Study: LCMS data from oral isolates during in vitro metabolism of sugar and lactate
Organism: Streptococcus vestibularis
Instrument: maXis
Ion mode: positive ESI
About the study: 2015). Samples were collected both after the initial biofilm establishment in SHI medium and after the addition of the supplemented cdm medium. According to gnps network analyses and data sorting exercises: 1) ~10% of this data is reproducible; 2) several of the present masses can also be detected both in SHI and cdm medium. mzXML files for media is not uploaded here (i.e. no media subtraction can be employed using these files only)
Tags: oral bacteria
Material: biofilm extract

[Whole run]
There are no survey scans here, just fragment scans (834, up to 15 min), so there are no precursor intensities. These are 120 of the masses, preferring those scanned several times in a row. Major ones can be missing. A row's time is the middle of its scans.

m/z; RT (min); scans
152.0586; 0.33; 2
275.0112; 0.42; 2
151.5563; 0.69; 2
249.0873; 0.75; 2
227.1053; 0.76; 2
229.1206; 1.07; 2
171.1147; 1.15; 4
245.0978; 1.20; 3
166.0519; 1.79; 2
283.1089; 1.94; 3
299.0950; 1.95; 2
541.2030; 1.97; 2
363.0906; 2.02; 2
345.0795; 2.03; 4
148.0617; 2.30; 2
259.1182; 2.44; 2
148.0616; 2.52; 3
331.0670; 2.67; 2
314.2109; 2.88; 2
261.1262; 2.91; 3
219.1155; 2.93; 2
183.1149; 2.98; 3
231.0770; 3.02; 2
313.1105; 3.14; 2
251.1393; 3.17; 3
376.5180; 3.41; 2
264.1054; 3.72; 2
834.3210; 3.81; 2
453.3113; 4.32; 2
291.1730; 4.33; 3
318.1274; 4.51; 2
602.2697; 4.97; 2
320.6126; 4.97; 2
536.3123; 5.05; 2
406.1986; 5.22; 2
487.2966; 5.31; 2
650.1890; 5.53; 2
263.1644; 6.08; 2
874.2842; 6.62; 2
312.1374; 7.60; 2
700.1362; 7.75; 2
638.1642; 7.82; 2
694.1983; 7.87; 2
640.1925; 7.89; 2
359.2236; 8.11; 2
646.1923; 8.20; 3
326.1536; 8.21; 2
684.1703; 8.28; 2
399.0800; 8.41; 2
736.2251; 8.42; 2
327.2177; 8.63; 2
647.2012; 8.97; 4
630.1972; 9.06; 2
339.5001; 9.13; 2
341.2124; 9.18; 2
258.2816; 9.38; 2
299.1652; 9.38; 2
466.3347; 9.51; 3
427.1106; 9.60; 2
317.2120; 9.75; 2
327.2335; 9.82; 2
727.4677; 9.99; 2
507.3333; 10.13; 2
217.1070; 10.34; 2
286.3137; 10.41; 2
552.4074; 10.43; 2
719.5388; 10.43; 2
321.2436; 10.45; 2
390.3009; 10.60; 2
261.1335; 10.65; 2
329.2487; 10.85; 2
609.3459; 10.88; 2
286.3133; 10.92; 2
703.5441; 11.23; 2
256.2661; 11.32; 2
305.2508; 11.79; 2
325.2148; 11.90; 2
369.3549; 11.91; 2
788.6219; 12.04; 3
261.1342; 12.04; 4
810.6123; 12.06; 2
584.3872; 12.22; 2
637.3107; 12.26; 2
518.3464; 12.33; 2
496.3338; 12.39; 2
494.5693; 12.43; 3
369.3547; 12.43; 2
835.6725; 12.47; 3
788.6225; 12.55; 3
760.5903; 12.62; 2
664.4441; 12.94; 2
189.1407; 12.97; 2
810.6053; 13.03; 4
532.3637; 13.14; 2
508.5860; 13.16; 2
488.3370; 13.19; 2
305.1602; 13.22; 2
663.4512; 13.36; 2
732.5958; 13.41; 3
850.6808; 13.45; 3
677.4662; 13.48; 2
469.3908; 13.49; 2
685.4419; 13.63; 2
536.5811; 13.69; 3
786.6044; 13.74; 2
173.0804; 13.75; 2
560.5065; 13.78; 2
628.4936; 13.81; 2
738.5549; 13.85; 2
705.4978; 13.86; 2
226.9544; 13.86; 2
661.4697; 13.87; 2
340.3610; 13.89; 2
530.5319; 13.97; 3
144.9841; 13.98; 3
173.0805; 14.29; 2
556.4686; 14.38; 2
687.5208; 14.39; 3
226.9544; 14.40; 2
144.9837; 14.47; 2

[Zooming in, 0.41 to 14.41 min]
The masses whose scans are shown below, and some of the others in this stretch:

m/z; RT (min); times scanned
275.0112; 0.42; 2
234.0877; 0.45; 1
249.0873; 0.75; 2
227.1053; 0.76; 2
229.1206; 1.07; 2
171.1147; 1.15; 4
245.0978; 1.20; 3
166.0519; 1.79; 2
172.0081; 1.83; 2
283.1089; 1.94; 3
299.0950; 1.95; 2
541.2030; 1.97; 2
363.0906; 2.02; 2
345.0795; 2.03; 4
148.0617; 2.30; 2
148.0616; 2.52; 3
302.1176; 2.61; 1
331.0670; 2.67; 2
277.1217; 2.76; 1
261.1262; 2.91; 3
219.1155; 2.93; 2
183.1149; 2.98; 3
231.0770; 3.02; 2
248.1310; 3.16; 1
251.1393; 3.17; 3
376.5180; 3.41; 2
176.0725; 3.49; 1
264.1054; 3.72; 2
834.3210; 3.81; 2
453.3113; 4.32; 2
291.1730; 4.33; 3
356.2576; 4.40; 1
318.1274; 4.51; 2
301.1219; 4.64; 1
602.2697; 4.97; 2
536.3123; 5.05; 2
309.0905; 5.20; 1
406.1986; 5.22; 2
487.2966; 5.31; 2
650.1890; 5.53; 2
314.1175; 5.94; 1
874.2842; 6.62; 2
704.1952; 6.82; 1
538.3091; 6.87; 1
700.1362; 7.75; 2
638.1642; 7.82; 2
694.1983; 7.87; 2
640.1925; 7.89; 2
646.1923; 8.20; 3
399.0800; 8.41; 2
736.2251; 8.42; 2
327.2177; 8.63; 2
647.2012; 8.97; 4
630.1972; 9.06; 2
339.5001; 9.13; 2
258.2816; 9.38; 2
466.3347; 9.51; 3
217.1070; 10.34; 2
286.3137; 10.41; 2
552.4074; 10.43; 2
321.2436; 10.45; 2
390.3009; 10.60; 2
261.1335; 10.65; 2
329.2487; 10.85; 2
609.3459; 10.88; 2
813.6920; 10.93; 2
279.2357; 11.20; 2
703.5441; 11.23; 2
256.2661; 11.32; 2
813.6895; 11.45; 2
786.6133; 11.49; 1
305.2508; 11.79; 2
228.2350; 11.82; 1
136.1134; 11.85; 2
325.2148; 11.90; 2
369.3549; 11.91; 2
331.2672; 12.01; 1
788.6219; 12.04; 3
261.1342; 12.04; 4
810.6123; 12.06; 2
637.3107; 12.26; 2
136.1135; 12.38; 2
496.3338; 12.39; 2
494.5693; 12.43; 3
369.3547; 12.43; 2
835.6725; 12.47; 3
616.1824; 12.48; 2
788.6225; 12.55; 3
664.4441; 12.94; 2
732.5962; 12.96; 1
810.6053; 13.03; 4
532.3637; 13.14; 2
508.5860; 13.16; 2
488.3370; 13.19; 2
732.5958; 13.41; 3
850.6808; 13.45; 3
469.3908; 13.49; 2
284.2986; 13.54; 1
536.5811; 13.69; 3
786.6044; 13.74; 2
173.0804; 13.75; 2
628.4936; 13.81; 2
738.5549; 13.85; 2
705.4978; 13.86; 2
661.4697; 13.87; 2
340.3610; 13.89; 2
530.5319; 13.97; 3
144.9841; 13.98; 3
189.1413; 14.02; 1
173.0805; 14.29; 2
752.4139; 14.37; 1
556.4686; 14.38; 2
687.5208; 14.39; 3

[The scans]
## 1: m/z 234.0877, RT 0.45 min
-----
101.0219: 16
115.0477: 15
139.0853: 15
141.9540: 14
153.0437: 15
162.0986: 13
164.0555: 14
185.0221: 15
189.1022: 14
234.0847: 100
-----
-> Best ion formula, uncertain: C9H13N3NaO3+. This ion alone may not settle the call. Some main peaks are unassigned, so the spectrum may be mixed.

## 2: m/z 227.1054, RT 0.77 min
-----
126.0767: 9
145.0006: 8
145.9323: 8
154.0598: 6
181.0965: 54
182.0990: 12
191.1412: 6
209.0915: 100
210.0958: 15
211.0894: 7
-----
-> Tentatively Cyclo(Pro-Glu), O=C(O)CCC1NC(=O)C2CCCN2C1=O or a related isomer (C10H14N2O4, [M+H]+). A better scan would help confirm this. (p = 0.56).
Peak formulas, by exact mass: m/z 181.0965 C9H13N2O2+ (loss of CH2O2); m/z 209.0915 C10H13N2O3+ (loss of H2O)

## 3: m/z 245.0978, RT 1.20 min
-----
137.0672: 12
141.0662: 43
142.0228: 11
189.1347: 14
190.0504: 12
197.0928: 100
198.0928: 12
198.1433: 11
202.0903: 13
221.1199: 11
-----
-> Tentatively CSCCC1NC(=O)C2CC(O)CN2C1=O or a related isomer (C10H16N2O3S, [M+H]+). A better scan would help confirm this. (p = 0.52).
Peak formulas, by exact mass: m/z 141.0662 C6H9N2O2+; m/z 197.0928 C9H13N2O3+ (loss of CH4S); m/z 202.0903 C9H16NO2S+ (loss of HNCO)

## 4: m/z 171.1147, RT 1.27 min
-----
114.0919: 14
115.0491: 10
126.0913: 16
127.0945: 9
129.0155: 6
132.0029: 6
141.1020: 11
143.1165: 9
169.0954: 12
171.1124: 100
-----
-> Likely formula C8H14N2O2 ([M+H]+, ion C8H15N2O2+).

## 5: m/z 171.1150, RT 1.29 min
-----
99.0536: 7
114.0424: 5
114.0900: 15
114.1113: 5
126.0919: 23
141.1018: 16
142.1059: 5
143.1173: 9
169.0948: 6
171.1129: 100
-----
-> Likely formula C8H14N2O2 ([M+H]+, ion C8H15N2O2+). (p = 0.79).
Peak formulas, by exact mass: m/z 99.0536 C4H7N2O+ (loss of C4H8O); m/z 114.0900 C6H12NO+ (loss of C2H3NO); m/z 126.0919 C7H12NO+ (loss of CH3NO); m/z 141.1018 C7H13N2O+ (loss of CH2O); m/z 143.1173 C7H15N2O+ (loss of CO); m/z 171.1129 precursor

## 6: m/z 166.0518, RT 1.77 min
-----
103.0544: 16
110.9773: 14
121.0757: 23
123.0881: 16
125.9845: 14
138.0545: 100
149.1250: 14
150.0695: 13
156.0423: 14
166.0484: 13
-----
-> Best ion formula, uncertain: C8H8NO3+. Some main peaks are unassigned, so the spectrum may be mixed.

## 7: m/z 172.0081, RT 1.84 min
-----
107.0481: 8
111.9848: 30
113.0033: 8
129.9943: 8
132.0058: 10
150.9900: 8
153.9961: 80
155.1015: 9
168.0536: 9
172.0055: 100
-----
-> Likely formula C6H5NO3S ([M+H]+, ion C6H6NO3S+). (p = 0.78). Likely class: Azoles. A better scan would help confirm this.
Peak formulas, by exact mass: m/z 111.9848 C4H2NOS+ (loss of C2H4O2); m/z 129.9943 C4H4NO2S+ (loss of C2H2O); m/z 153.9961 C6H4NO2S+ (loss of H2O); m/z 172.0055 precursor
Candidates for C6H5NO3S [M+H]+, with the chance of each: 2-acetyl-1,3-thiazole-4-carboxylic acid, CC(=O)c1nc(C(=O)O)cs1, p=0.31; other, p=0.69

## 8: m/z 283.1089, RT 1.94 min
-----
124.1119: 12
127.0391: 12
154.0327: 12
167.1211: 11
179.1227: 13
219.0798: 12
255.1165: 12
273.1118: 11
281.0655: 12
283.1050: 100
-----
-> Ion formula C14H16N2NaO3+; adduct and structure open. This ion alone may not settle the call.

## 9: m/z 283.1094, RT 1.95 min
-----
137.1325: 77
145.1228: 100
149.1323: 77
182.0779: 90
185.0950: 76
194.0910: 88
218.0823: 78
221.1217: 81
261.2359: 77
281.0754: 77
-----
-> Ion formula C14H16N2NaO3+; adduct and structure open. This ion alone may not settle the call.

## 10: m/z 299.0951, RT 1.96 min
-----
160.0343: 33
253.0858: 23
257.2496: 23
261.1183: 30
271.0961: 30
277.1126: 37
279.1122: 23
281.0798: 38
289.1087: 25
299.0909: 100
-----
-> Best ion formula, uncertain: C17H15O5+. A better scan would help confirm this. Some main peaks are unassigned, so the spectrum may be mixed.

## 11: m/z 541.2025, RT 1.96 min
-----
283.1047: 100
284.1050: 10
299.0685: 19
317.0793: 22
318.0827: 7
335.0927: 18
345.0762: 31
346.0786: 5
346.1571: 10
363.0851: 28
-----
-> Tentative formulas, best first: C28H33N2O7S+ 0.16; C24H33N2O12+ 0.14.

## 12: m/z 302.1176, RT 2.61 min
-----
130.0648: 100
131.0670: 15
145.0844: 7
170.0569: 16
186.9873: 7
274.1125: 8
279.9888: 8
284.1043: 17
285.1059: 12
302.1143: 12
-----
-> Tentative formulas, best first: C12H20N3O4S+ 0.18. Losses from the precursor: H2O to 284.1043.

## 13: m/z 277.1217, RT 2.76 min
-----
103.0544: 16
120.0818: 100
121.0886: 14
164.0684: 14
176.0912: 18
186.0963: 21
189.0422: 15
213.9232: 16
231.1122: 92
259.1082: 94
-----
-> Best ion formula, uncertain: C14H17N2O4+. (p = 0.57).
Peak formulas, by exact mass: m/z 103.0544 C8H7+; m/z 120.0818 C8H10N+; m/z 164.0684 C9H10NO2+; m/z 231.1122 C13H15N2O2+ (loss of CH2O2); m/z 259.1082 C14H15N2O3+ (loss of H2O)

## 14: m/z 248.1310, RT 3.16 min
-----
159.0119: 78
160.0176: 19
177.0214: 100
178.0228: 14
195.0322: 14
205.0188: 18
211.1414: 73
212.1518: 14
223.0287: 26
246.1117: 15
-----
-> Losses from the precursor: HCl to 212.1518.

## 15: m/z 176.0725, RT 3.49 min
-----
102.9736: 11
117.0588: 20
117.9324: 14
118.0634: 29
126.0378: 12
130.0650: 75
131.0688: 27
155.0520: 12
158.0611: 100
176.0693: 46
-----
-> Likely formula C10H9NO2 ([M+H]+, ion C10H10NO2+). (p = 0.85).
Peak formulas, by exact mass: m/z 118.0634 C8H8N+ (loss of C2H2O2); m/z 130.0650 C9H8N+ (loss of CH2O2); m/z 158.0611 C10H8NO+ (loss of H2O); m/z 176.0693 precursor

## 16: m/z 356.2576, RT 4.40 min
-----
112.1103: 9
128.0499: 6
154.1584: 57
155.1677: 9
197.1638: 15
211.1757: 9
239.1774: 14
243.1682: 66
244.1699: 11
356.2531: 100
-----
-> Fragments with one fitting formula: 154.1584 C10H20N+, 112.1103 C7H14N+.

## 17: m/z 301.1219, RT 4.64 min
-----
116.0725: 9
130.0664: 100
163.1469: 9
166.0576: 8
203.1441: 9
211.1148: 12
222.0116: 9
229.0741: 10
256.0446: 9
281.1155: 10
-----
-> Losses from the precursor: HF to 281.1155.

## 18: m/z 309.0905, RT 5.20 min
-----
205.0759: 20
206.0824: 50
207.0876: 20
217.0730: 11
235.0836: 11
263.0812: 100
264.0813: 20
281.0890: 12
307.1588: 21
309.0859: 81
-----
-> Best ion formula, uncertain: C17H13N2O4+.

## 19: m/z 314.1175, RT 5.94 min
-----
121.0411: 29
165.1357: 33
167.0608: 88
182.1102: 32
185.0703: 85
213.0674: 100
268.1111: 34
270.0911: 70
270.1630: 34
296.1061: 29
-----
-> Tentative formulas, best first: C14H21NO5P+ 0.62; C13H20N3O4S+ 0.11. If right, neutral C14H20NO5P, [M+H]+. If C14H21NO5P+: fragments: 296.1061 C14H19NO4P+, 270.0911 C12H17NO4P+, 268.1111 C13H19NO3P+, 213.0674 C10H14O3P+. Losses from the precursor: H2O to 296.1061, CH2O2 to 268.1111.

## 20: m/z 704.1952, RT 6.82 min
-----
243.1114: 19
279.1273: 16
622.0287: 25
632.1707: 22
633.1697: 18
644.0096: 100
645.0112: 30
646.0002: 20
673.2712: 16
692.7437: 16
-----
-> Unknown.

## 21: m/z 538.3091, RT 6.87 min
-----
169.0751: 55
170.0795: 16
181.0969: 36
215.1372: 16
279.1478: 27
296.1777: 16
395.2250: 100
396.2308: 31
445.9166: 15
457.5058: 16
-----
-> Unassigned.

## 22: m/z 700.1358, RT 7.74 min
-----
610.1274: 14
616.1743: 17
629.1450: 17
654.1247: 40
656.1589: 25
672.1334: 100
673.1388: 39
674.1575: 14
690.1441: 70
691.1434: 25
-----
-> Losses from the precursor: CO to 672.1334, CH2O2 to 654.1247.

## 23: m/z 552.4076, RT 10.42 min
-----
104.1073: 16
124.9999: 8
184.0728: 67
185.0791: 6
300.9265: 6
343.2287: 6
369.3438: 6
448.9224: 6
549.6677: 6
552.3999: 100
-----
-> LPC 20:0, C28H58NO7P, [M+H]+; lysophosphatidylcholine by its class-specific fragments. Branching and the place of the chain on the backbone are not determined.
Peak formulas, by exact mass: m/z 104.1073 C5H14NO+; m/z 124.9999 C2H6O4P+; m/z 184.0728 C5H15NO4P+; m/z 552.3999 precursor

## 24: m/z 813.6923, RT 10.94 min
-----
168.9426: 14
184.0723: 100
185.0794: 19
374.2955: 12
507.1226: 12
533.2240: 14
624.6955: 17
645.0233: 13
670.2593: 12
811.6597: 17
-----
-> sphingomyelin; SM 42:2;O2; C47H93N2O6P; [M+H]+. Sum composition; the individual chains are not resolved.
Peak formulas, by exact mass: m/z 184.0723 C5H15NO4P+

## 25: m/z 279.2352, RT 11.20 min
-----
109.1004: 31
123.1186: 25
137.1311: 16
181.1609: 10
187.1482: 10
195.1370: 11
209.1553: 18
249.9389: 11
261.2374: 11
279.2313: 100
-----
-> Best ion formula, uncertain: C18H31O2+.

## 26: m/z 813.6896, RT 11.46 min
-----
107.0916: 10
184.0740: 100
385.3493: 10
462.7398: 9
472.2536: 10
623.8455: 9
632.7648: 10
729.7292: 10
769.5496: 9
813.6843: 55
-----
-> Fragments are those of a sphingomyelin. Mass fits SM 42:2;O2, C47H93N2O6P, as [M+H]+.
Peak formulas, by exact mass: m/z 385.3493 C27H45O+; m/z 813.6843 precursor

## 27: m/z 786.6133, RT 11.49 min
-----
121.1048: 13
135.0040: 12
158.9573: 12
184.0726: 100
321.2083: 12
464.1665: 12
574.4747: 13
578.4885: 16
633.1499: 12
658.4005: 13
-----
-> Best ion formula, uncertain: C44H85NO8P+. A better scan would help confirm this.

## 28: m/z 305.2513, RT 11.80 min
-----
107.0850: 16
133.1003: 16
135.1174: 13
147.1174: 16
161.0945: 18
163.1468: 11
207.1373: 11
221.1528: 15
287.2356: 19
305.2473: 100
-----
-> Ion formula C20H33O2+; adduct and structure open. (p = 1.00).
Peak formulas, by exact mass: m/z 107.0850 C8H11+; m/z 133.1003 C10H13+; m/z 135.1174 C10H15+; m/z 147.1174 C11H15+; m/z 161.0945 C11H13O+; m/z 163.1468 C12H19+; m/z 207.1373 C13H19O2+ (loss of C7H14); m/z 221.1528 C14H21O2+ (loss of C6H12); m/z 287.2356 C20H31O+ (loss of H2O); m/z 305.2473 precursor

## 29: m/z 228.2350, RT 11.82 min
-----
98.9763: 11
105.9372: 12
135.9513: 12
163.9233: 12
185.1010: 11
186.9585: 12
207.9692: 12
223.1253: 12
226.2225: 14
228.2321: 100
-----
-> Best ion formula, uncertain: C14H30NO+. A better scan would help confirm this. Some main peaks are unassigned, so the spectrum may be mixed.

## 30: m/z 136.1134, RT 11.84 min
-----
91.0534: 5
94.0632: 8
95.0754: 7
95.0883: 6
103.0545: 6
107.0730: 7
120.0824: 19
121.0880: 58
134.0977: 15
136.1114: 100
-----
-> Ion formula C9H14N+; adduct and structure open. (p = 1.00). Likely class: Pyridines and derivatives.
Peak formulas, by exact mass: m/z 91.0534 C7H7+ (loss of C2H7N); m/z 94.0632 C6H8N+ (loss of C3H6); m/z 120.0824 C8H10N+ (loss of CH4); m/z 136.1114 precursor

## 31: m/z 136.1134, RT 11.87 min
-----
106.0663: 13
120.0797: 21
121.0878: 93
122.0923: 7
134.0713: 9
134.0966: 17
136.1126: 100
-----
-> Ion formula C9H14N+; adduct and structure open. (p = 1.00). Likely class: Pyridines and derivatives.
Peak formulas, by exact mass: m/z 106.0663 C7H8N+ (loss of C2H6); m/z 120.0797 C8H10N+ (loss of CH4); m/z 136.1126 precursor

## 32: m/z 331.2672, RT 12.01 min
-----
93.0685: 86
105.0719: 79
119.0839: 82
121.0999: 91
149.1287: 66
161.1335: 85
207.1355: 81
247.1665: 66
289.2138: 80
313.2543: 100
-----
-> Best ion formula, uncertain: C22H35O2+.

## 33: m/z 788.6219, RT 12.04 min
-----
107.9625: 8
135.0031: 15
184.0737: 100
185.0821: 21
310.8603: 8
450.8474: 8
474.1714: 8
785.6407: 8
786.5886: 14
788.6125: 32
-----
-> Lipid: PC 36:1 (C44H86NO8P, [M+H]+).
Peak formulas, by exact mass: m/z 185.0821 C9H13O4+; m/z 788.6125 precursor

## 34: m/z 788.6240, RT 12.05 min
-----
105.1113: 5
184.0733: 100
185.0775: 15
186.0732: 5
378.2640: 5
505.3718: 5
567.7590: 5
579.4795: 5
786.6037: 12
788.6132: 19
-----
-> Level 3: PC 36:1 | C44H86NO8P | [M+H]+. Sum composition; the individual chains are not resolved.
Peak formulas, by exact mass: m/z 378.2640 C22H36NO4+; m/z 788.6132 precursor

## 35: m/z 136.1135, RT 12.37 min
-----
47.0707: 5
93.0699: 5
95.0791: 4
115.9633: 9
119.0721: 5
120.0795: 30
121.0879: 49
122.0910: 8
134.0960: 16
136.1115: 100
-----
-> Ion formula C9H14N+; adduct and structure open. (p = 1.00). Likely class: Pyridines and derivatives.
Peak formulas, by exact mass: m/z 93.0699 C7H9+ (loss of C2H5N); m/z 120.0795 C8H10N+ (loss of CH4); m/z 136.1115 precursor

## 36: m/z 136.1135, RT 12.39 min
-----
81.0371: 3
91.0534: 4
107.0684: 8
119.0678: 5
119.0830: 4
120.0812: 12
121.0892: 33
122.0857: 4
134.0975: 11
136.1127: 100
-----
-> Ion formula C9H14N+; adduct and structure open. (p = 1.00). Likely class: Pyridines and derivatives.
Peak formulas, by exact mass: m/z 91.0534 C7H7+ (loss of C2H7N); m/z 120.0812 C8H10N+ (loss of CH4); m/z 136.1127 precursor

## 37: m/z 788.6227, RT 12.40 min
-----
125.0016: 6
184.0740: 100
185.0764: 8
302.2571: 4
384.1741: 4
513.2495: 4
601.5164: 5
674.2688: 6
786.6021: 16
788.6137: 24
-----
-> [M+H]+ of PC 36:1, C44H86NO8P (rule-based lipid annotation).

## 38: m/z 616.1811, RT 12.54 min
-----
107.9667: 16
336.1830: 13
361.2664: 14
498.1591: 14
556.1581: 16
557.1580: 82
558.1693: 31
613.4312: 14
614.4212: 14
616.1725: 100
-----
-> Losses from the precursor: C2H4O2 to 556.1581.

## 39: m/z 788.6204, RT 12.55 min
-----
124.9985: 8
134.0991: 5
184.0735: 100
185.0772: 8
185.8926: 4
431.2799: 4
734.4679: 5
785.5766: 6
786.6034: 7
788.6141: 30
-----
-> Level 3: PC 36:1 | C44H86NO8P | [M+H]+. Sum composition; the individual chains are not resolved.
Peak formulas, by exact mass: m/z 124.9985 C2H6O4P+; m/z 788.6141 precursor

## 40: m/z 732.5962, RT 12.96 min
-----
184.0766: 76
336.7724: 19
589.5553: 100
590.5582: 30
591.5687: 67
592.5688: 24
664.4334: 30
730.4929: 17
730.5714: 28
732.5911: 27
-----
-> Best ion formula, uncertain: C41H83NO7P+. A better scan would help confirm this.

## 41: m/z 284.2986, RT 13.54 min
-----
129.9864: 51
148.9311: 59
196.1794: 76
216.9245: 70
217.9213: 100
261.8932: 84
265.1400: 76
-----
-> Best ion formula, uncertain: C18H38NO+. A better scan would help confirm this.

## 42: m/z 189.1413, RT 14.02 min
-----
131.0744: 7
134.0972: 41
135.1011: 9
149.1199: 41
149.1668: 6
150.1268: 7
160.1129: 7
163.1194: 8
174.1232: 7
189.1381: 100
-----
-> Ion formula C12H17N2+; adduct and structure open. A better scan would help confirm this. (p = 0.94).
Peak formulas, by exact mass: m/z 134.0972 C9H12N+ (loss of C3H5N); m/z 150.1268 C10H16N+ (loss of C2HN); m/z 160.1129 C11H14N+ (loss of CH3N); m/z 189.1381 precursor

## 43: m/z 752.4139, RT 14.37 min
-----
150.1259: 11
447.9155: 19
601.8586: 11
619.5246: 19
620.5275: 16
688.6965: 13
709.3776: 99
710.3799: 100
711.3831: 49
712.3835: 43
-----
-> Tentative formulas, best first: C47H62NO3S2+ 0.21.

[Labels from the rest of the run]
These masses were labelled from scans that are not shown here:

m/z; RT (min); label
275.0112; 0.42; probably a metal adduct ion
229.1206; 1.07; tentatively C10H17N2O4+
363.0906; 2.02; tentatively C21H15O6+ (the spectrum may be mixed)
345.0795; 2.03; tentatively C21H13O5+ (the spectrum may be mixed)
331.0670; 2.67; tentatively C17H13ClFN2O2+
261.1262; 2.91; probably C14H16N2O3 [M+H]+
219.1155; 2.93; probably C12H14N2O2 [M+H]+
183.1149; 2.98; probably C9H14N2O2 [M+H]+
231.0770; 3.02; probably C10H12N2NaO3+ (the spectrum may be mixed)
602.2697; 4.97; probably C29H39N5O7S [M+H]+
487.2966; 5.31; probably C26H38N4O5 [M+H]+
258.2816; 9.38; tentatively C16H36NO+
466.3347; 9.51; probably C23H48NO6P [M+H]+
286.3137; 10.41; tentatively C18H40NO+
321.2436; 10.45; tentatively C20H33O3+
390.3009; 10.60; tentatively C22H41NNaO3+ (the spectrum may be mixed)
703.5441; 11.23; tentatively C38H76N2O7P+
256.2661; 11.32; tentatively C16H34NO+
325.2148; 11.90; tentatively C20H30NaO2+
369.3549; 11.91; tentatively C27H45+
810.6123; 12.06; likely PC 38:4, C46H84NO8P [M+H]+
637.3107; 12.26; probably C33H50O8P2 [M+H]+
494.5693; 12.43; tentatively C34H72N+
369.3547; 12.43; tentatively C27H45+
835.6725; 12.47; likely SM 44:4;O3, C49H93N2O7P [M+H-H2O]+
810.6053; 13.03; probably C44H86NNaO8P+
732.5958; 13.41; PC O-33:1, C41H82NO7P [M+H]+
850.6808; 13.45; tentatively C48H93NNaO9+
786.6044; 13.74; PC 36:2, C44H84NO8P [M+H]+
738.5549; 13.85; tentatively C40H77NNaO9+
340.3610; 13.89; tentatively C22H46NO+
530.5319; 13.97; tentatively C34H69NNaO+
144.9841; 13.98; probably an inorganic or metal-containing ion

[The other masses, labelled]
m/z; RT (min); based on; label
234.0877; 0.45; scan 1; tentatively C9H13N3NaO3+ (the spectrum may be mixed)
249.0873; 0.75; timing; probably [M+Na]+ of the molecule that gives 227.1053 (tentatively Cyclo(Pro-Glu) or an isomer)
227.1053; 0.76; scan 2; tentatively Cyclo(Pro-Glu) or an isomer, C10H14N2O4 [M+H]+
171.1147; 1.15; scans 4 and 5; probably C8H14N2O2 [M+H]+
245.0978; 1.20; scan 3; tentatively CSCCC1NC(=O)C2CC(O)CN2C1=O or an isomer, C10H16N2O3S [M+H]+
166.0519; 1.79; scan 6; tentatively C8H8NO3+ (the spectrum may be mixed)
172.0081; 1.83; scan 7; probably C6H5NO3S [M+H]+
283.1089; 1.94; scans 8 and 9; probably C14H16N2NaO3+
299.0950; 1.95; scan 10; tentatively C17H15O5+ (the spectrum may be mixed)
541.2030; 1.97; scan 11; unlabelled
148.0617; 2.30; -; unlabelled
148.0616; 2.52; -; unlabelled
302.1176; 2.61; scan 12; unlabelled
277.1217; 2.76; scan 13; tentatively C14H17N2O4+
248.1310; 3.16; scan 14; unlabelled
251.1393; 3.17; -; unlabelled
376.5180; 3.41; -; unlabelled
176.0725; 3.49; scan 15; probably C10H9NO2 [M+H]+
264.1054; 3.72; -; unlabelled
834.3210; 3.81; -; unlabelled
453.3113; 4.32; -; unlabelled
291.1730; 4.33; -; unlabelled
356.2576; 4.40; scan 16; unlabelled
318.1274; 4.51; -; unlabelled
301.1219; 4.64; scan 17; unlabelled
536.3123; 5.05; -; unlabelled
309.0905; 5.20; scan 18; tentatively C17H13N2O4+
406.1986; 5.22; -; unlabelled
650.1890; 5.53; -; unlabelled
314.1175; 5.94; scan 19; unlabelled
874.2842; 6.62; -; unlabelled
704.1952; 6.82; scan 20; unlabelled
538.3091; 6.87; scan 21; unlabelled
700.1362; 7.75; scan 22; unlabelled
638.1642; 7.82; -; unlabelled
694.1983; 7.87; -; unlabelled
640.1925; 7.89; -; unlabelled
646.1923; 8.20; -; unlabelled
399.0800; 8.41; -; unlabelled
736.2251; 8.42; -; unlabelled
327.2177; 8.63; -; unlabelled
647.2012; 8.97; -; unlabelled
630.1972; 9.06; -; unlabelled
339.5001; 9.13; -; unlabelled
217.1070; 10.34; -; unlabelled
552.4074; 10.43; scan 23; LPC 20:0, C28H58NO7P [M+H]+
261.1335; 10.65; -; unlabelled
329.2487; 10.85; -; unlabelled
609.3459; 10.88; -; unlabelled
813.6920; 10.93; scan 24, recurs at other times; SM 42:2;O2, C47H93N2O6P [M+H]+ (perhaps background, or a peak's tail)
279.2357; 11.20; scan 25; tentatively C18H31O2+
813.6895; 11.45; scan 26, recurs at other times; SM 42:2;O2, C47H93N2O6P [M+H]+ (perhaps background, or a peak's tail)
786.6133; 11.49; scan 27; tentatively C44H85NO8P+
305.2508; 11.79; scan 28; C20H33O2+
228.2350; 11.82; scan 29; tentatively C14H30NO+ (the spectrum may be mixed)
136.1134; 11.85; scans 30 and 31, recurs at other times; C9H14N+ (perhaps background, or a peak's tail)
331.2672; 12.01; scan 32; tentatively C22H35O2+
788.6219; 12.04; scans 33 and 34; PC 36:1, C44H86NO8P [M+H]+
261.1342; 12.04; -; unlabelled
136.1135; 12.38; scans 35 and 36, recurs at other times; C9H14N+ (perhaps background, or a peak's tail)
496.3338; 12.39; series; likely an ethoxylated polymer, in a series 44.026 Da apart in neutral mass
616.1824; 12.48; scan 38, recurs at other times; unlabelled (perhaps background, or a peak's tail)
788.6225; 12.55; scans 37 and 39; PC 36:1, C44H86NO8P [M+H]+
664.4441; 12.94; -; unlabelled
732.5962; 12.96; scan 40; tentatively C41H83NO7P+
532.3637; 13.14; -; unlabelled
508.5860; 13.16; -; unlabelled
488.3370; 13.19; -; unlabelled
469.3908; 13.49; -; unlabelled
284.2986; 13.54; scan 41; tentatively C18H38NO+
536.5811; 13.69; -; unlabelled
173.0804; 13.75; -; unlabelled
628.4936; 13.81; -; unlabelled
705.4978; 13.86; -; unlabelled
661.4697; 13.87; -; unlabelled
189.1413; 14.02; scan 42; probably C12H17N2+
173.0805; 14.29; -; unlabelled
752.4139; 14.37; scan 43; unlabelled
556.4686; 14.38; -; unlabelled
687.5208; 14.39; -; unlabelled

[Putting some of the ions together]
- At 0.76 min, 2 masses probably come from one molecule, tentatively Cyclo(Pro-Glu) or an isomer (C10H14N2O4): 227.1053 [M+H]+ and 249.0873 [M+Na]+.